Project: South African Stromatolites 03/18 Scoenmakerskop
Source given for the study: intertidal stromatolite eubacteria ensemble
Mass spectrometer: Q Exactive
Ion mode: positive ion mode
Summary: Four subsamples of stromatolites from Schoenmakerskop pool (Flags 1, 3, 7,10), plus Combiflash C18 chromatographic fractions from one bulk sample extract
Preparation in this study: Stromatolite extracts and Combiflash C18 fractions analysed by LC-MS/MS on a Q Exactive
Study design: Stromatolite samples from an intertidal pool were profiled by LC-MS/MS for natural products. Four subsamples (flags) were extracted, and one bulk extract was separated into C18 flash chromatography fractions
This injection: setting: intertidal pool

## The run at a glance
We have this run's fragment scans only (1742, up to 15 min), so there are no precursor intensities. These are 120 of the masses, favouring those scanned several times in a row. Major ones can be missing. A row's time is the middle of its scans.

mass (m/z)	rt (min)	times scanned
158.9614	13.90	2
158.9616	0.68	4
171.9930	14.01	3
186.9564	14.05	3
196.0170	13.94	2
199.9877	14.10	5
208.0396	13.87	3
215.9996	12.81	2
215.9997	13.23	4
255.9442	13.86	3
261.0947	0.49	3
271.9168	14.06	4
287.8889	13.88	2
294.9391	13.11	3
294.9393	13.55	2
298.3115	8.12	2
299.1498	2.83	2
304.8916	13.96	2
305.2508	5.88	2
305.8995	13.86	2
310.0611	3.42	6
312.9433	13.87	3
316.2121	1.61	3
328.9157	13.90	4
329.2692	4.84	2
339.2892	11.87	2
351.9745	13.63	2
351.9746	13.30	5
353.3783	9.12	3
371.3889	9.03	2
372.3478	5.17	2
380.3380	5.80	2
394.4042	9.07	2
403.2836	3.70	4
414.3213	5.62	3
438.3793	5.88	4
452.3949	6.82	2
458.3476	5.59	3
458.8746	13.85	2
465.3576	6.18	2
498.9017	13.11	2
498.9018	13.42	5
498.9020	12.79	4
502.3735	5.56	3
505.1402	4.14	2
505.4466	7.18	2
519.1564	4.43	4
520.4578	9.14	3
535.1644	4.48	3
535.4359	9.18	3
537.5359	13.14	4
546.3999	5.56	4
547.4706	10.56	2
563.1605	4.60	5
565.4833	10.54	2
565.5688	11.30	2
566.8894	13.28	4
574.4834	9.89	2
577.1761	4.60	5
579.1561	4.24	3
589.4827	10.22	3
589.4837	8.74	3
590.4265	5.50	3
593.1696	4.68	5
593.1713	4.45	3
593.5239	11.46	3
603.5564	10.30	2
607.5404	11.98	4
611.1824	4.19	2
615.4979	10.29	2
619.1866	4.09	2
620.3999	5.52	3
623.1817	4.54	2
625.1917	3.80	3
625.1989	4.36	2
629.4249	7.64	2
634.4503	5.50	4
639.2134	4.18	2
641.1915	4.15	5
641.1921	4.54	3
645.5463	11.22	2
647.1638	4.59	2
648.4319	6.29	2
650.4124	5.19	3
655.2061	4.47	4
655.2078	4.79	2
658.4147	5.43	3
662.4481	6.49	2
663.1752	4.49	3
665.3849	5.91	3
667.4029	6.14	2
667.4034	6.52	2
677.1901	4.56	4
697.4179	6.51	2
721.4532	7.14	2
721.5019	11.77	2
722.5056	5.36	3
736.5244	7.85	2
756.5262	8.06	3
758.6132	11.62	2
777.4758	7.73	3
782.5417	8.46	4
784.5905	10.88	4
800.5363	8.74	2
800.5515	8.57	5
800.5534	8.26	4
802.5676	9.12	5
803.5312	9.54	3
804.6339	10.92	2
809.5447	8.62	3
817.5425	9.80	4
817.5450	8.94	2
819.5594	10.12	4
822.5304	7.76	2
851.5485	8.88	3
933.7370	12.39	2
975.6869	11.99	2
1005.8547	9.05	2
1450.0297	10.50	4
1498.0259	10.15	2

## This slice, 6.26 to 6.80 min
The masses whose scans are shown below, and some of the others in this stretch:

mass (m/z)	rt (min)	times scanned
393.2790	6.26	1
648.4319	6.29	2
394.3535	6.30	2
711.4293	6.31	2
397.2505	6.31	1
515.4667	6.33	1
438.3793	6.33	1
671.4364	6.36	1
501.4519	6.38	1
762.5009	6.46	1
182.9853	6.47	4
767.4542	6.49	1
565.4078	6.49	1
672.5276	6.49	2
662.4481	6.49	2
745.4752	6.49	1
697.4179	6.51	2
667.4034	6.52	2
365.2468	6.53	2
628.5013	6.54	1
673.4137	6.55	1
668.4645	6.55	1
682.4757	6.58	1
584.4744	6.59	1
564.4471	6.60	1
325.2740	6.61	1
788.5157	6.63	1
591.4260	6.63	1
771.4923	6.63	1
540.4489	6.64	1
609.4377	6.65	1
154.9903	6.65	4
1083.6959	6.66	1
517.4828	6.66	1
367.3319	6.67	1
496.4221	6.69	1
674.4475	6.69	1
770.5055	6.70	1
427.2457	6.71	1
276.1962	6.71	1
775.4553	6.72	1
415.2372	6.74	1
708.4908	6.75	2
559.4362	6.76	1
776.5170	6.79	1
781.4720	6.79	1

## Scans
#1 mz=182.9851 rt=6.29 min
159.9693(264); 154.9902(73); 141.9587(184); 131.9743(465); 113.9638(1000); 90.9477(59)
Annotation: Reads as inorganic or metal-containing ion.

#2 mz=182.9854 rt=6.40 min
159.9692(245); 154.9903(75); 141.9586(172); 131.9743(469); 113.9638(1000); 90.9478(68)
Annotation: Reads as inorganic or metal-containing ion.

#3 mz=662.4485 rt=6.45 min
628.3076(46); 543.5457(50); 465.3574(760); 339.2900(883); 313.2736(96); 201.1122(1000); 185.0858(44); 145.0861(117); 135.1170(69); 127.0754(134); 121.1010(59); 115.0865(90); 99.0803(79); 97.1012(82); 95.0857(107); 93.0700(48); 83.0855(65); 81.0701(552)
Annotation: Ranked ion formulas (unconfirmed): C34H64NO11+ 0.62. Top candidate: [M+NH4]+ of C34H60O11. Assuming C34H64NO11+: fragment formulas: 465.3574 C28H49O5+, 339.2900 C21H39O3+, 313.2736 C19H37O3+, 201.1122 C10H17O4+, 145.0861 C7H13O3+, 135.1170 C10H15+, 127.0754 C7H11O2+, 121.1010 C9H13+, 99.0803 C6H11O+, 97.1012 C7H13+, 95.0857 C7H11+, 93.0700 C7H9+, 83.0855 C6H11+, 81.0701 C6H9+.

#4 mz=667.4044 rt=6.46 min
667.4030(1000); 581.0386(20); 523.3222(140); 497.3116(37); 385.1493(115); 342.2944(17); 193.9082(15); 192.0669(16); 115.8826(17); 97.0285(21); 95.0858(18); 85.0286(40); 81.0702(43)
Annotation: Small ions: 97.0285 C5H5O2+, 95.0858 C7H11+, 85.0286 C4H5O2+, 81.0702 C6H9+.

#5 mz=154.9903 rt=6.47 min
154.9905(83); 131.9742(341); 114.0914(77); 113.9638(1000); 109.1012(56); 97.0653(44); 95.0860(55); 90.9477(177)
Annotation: Probably not a sample metabolite as such: iron adduct ion, FeC4H7N2O+.

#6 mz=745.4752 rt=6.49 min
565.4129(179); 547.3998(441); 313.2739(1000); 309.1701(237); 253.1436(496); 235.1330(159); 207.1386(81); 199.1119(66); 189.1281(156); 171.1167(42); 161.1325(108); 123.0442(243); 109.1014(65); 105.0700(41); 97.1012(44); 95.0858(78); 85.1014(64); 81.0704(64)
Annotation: Mass differences fit C6H12O6 to 565.4129. Ranked ion formulas (unconfirmed): C39H69O13+ 0.59. Top candidate: [M+H]+ of C39H68O13. Assuming C39H69O13+: fragment formulas: 547.3998 C33H55O6+, 313.2739 C19H37O3+, 309.1701 C17H25O5+, 253.1436 C14H21O4+, 235.1330 C14H19O3+, 207.1386 C13H19O2+, 199.1119 C14H15O+, 189.1281 C13H17O+, 171.1167 C13H15+, 161.1325 C12H17+, 123.0442 C7H7O2+, 109.1014 C8H13+, 105.0700 C8H9+, 97.1012 C7H13+, 95.0858 C7H11+, 85.1014 C6H13+, 81.0704 C6H9+.

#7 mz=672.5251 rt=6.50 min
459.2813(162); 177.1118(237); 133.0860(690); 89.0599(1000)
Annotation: C34H74NO11+; most likely C34H70O11 as [M+NH4]+. No structure assigned. Class: Organooxygen compounds.
Peaks:
  89.0599: C4H9O2+
  133.0860: C6H13O3+
  177.1118: C8H17O4+
  459.2813: C20H43O11+
Candidates for C34H70O11 [M+NH4]+, with the chance of each:
  28% CCCCCCCCCCCCCCOCCOCCOCCOCCOCCOCCOCCOCCOCCOCCO
  5% CCCCCCCCCCCCC(C)OCCOCCOCCOCCOCCOCCOCCOCCOCCOCCO (in silico)
  67% something else

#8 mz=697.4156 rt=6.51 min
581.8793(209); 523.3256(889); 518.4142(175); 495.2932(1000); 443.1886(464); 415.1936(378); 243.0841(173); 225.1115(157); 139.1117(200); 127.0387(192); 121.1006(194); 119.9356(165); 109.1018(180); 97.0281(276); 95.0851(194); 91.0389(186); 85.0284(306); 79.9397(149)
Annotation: Small ions: 139.1117 C9H15O+, 109.1018 C8H13+, 95.0851 C7H11+, 91.0389 C3H7O3+, 85.0284 C4H5O2+.

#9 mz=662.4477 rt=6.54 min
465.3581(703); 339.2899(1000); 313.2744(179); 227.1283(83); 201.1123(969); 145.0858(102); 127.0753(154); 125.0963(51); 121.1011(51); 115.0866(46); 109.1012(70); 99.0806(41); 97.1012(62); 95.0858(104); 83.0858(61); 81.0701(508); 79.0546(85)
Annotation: Ranked ion formulas (unconfirmed): C34H64NO11+ 0.79. Top candidate: [M+NH4]+ of C34H60O11. Assuming C34H64NO11+: assigned product ions: 465.3581 C28H49O5+, 339.2899 C21H39O3+, 313.2744 C19H37O3+, 227.1283 C12H19O4+, 201.1123 C10H17O4+, 145.0858 C7H13O3+, 127.0753 C7H11O2+, 125.0963 C8H13O+, 121.1011 C9H13+, 109.1012 C8H13+, 99.0806 C6H11O+, 97.1012 C7H13+, 95.0858 C7H11+, 83.0858 C6H11+, 81.0701 C6H9+, 79.0546 C6H7+.

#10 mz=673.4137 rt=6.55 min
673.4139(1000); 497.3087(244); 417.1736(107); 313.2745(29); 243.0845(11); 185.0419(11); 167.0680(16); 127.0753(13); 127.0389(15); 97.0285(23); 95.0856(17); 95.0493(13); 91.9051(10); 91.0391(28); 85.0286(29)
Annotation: Small ions: 127.0753 C7H11O2+, 127.0389 C6H7O3+, 97.0285 C5H5O2+, 95.0856 C7H11+, 95.0493 C6H7O+, 91.0391 C3H7O3+, 85.0286 C4H5O2+. Ranked ion formulas (unconfirmed): C33H62NaO12+ 0.09.

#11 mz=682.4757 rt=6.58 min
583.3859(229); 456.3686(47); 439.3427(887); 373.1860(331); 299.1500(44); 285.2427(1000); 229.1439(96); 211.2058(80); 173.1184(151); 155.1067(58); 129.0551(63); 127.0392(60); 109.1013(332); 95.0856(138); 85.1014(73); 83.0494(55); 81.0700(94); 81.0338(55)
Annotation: Small ions: 155.1067 C9H15O2+, 129.0551 C6H9O3+, 127.0392 C6H7O3+, 109.1013 C8H13+, 95.0856 C7H11+, 85.1014 C6H13+, 83.0494 C5H7O+, 81.0700 C6H9+, 81.0338 C5H5O+.

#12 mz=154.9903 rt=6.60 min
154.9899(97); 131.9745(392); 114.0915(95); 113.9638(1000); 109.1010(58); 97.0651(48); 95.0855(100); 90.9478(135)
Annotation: Probably not a sample metabolite as such: iron adduct ion, FeC4H7N2O+.

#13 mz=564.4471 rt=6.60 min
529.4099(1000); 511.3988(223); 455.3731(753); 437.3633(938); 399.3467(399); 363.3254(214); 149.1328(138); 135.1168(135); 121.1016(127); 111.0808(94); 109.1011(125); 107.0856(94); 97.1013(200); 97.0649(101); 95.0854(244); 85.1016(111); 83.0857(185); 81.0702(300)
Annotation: Tentatively bis(2,3-dihydroxypropyl) tetracosanedioate, O=C(CCCCCCCCCCCCCCCCCCCCCCC(=O)OCC(O)CO)OCC(O)CO or a related isomer (C30H58O8, [M+NH4]+).
Peaks:
  81.0702: C6H9+
  83.0857: C6H11+
  85.1016: C6H13+
  95.0854: C7H11+
  97.0649: C6H9O+
  97.1013: C7H13+
  107.0856: C8H11+
  109.1011: C8H13+
  111.0808: C7H11O+
  121.1016: C9H13+
  135.1168: C10H15+
  149.1328: C11H17+
  399.3467: C24H47O4+
  437.3633: C27H49O4+
  455.3731: C27H51O5+
  511.3988: C30H55O6+ (2 H2O + NH3 lost)
  529.4099: C30H57O7+ (H2O + NH3 lost)
Candidates for C30H58O8 [M+NH4]+, with the chance of each:
  35% bis(2,3-dihydroxypropyl) tetracosanedioate, O=C(CCCCCCCCCCCCCCCCCCCCCCC(=O)OCC(O)CO)OCC(O)CO
  3% O=C(CCCCCCCCCCCCCCCCCCCCCCC(=O)OC(CO)CO)OC(CO)CO (in silico)
  62% something else

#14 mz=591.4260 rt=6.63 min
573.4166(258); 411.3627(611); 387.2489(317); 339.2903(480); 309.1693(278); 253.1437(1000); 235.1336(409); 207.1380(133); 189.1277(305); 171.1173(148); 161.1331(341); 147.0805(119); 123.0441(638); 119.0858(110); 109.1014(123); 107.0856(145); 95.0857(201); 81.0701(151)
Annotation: Composition C35H59O7+; not identified further.
Peaks:
  81.0701: C6H9+
  95.0857: C7H11+
  107.0856: C8H11+
  109.1014: C8H13+
  119.0858: C9H11+
  123.0441: C7H7O2+
  147.0805: C10H11O+
  161.1331: C12H17+
  171.1173: C13H15+
  189.1277: C13H17O+
  207.1380: C13H19O2+
  235.1336: C14H19O3+
  253.1437: C14H21O4+
  309.1693: C17H25O5+
  339.2903: C21H39O3+
  411.3627: C29H47O+
  573.4166: C35H57O6+ (H2O lost)

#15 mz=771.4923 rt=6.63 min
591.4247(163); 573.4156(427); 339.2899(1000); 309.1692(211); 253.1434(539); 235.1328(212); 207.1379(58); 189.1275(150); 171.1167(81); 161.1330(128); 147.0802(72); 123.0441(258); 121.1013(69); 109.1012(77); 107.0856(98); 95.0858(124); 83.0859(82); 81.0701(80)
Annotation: Small ions: 171.1167 C13H15+, 161.1330 C12H17+, 123.0441 C7H7O2+, 121.1013 C9H13+, 109.1012 C8H13+, 107.0856 C8H11+, 95.0858 C7H11+, 83.0859 C6H11+, 81.0701 C6H9+.

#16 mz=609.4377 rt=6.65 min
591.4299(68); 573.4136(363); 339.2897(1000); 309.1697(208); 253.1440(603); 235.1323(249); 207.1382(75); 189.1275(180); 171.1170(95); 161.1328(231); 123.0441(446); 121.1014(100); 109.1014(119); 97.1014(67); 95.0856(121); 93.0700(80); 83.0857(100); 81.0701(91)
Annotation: Ion formula probably C35H61O8+. This ion alone may not settle the call.
Peaks:
  81.0701: C6H9+
  83.0857: C6H11+
  93.0700: C7H9+
  95.0856: C7H11+
  97.1014: C7H13+
  109.1014: C8H13+
  121.1014: C9H13+
  123.0441: C7H7O2+
  161.1328: C12H17+
  171.1170: C13H15+
  189.1275: C13H17O+
  207.1382: C13H19O2+
  235.1323: C14H19O3+
  253.1440: C14H21O4+
  309.1697: C17H25O5+
  339.2897: C21H39O3+
  573.4136: C35H57O6+ (2 H2O lost)

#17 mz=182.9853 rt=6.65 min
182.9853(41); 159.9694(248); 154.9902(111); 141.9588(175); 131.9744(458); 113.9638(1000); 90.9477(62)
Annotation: Reads as inorganic or metal-containing ion.

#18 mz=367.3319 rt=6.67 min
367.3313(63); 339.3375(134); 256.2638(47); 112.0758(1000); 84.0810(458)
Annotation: Ion formula probably C22H43N2O2+.
Peaks:
  84.0810: C5H10N+
  112.0758: C6H10NO+
  256.2638: C16H34NO+
  339.3375: C21H43N2O+ (CO lost)
  367.3313: C22H43N2O2+ precursor
Candidates for C22H44N2O3 [M+H-H2O]+, with the chance of each:
  20% Lys-C16:0, CCCCCCCCCCCCCCCC(=O)NC(CCCCN)C(=O)O
  80% something else

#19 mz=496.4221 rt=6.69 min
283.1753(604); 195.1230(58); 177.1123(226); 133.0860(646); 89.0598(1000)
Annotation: C26H58NO7+; most likely C26H54O7 as [M+NH4]+. No structure assigned. Class: Organooxygen compounds.
Peaks:
  195.1230: C8H19O5+
  283.1753: C12H27O7+

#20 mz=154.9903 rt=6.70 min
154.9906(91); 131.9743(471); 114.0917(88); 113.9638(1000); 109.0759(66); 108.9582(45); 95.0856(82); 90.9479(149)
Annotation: Probably not a sample metabolite as such: iron adduct ion, FeC4H7N2O+.

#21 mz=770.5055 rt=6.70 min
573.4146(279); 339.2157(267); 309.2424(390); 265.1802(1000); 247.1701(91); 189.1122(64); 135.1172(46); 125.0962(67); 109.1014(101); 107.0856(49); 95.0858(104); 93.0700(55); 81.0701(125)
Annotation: Small ions: 125.0962 C8H13O+, 109.1014 C8H13+, 95.0858 C7H11+, 93.0700 C7H9+, 81.0701 C6H9+.

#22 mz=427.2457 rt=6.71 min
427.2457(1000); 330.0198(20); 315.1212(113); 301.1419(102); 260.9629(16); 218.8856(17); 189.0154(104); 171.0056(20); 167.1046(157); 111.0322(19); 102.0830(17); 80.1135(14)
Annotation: C24H36NaO5+; most likely C24H36O5 as [M+Na]+. No structure assigned. Class: Benzene and substituted derivatives.
Peaks:
  167.1046: C8H16NaO2+
  189.0154: C8H6NaO4+
  301.1419: C16H22NaO4+
  315.1212: C16H20NaO5+
  427.2457: C24H36NaO5+ precursor
Candidates for C24H36O5 [M+Na]+, with the chance of each:
  8% CCCCC(CC)COC(=O)c1ccccc1C(=O)OCC(CC)CCC(C)=O (in silico)
  5% 2-O-octanoyl 1-O-octyl benzene-1,2-dicarboxylate, CCCCCCCCOC(=O)c1ccccc1C(=O)OC(=O)CCCCCCC
  87% something else

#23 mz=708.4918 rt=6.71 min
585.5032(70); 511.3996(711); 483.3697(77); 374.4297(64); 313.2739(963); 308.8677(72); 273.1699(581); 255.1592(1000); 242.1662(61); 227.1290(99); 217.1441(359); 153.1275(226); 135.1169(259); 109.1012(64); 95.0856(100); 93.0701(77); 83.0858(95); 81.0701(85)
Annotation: Small ions: 153.1275 C10H17O+, 135.1169 C10H15+, 109.1012 C8H13+, 95.0856 C7H11+, 93.0701 C7H9+, 83.0858 C6H11+, 81.0701 C6H9+. Ranked ion formulas (unconfirmed): C36H70NO12+ 0.15.

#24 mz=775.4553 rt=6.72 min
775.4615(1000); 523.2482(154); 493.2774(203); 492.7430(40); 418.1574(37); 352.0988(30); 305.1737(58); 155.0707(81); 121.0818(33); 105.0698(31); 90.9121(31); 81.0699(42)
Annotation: Small ions: 155.0707 C8H11O3+, 105.0698 C8H9+, 81.0699 C6H9+.

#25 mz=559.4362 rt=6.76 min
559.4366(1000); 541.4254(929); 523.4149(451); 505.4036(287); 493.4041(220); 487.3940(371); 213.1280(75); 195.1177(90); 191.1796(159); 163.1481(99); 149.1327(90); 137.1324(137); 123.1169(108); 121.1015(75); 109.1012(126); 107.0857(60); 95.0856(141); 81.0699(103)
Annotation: Composition C35H59O5+; not identified further.
Peaks:
  81.0699: C6H9+
  95.0856: C7H11+
  107.0857: C8H11+
  109.1012: C8H13+
  121.1015: C9H13+
  123.1169: C9H15+
  137.1324: C10H17+
  149.1327: C11H17+
  163.1481: C12H19+
  191.1796: C14H23+
  195.1177: C15H15+
  213.1280: C15H17O+
  487.3940: C35H51O+
  493.4041: C34H53O2+
  505.4036: C35H53O2+ (3 H2O lost)
  523.4149: C35H55O3+ (2 H2O lost)
  541.4254: C35H57O4+ (H2O lost)
  559.4366: C35H59O5+ precursor

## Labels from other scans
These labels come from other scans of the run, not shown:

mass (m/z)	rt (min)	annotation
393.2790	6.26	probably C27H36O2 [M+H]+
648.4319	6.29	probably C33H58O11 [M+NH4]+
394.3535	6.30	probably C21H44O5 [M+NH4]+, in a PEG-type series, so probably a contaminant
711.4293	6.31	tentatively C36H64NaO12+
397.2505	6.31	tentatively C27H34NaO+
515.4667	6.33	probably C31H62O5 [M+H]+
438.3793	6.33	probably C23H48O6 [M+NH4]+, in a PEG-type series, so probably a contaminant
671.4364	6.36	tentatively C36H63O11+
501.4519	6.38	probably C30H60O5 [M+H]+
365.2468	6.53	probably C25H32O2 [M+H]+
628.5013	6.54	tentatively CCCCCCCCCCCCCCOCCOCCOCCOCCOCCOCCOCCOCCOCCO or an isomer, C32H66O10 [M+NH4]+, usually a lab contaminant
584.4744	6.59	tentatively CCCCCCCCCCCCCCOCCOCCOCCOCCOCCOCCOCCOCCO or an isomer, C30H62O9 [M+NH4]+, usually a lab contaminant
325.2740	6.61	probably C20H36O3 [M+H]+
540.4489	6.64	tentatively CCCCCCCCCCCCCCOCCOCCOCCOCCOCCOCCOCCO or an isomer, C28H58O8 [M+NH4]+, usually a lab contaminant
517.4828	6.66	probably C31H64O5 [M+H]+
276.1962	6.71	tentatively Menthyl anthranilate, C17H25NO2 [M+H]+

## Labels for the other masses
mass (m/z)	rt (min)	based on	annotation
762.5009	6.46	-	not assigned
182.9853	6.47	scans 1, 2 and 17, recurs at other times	probably an inorganic or metal-containing ion (perhaps background, or a peak's tail)
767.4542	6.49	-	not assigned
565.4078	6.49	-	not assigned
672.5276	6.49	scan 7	probably C34H70O11 [M+NH4]+, in a PEG-type series, so probably a contaminant
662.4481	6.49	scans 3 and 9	not assigned
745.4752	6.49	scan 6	not assigned
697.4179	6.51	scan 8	not assigned
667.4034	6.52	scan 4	not assigned
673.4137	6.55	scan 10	not assigned
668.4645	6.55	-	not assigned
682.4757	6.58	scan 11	not assigned
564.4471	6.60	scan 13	tentatively bis(2,3-dihydroxypropyl) tetracosanedioate or an isomer, C30H58O8 [M+NH4]+
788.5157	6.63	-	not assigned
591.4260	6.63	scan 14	C35H59O7+
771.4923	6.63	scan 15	not assigned
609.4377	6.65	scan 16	tentatively C35H61O8+
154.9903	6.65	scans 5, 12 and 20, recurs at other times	probably an iron adduct ion (perhaps background, or a peak's tail)
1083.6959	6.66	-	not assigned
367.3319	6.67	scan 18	tentatively C22H43N2O2+
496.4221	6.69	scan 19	probably C26H54O7 [M+NH4]+, in a PEG-type series, so probably a contaminant
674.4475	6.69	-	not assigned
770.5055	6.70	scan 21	not assigned
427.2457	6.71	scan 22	probably C24H36O5 [M+Na]+
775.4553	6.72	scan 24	not assigned
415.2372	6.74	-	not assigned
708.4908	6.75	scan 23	not assigned
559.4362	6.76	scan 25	C35H59O5+
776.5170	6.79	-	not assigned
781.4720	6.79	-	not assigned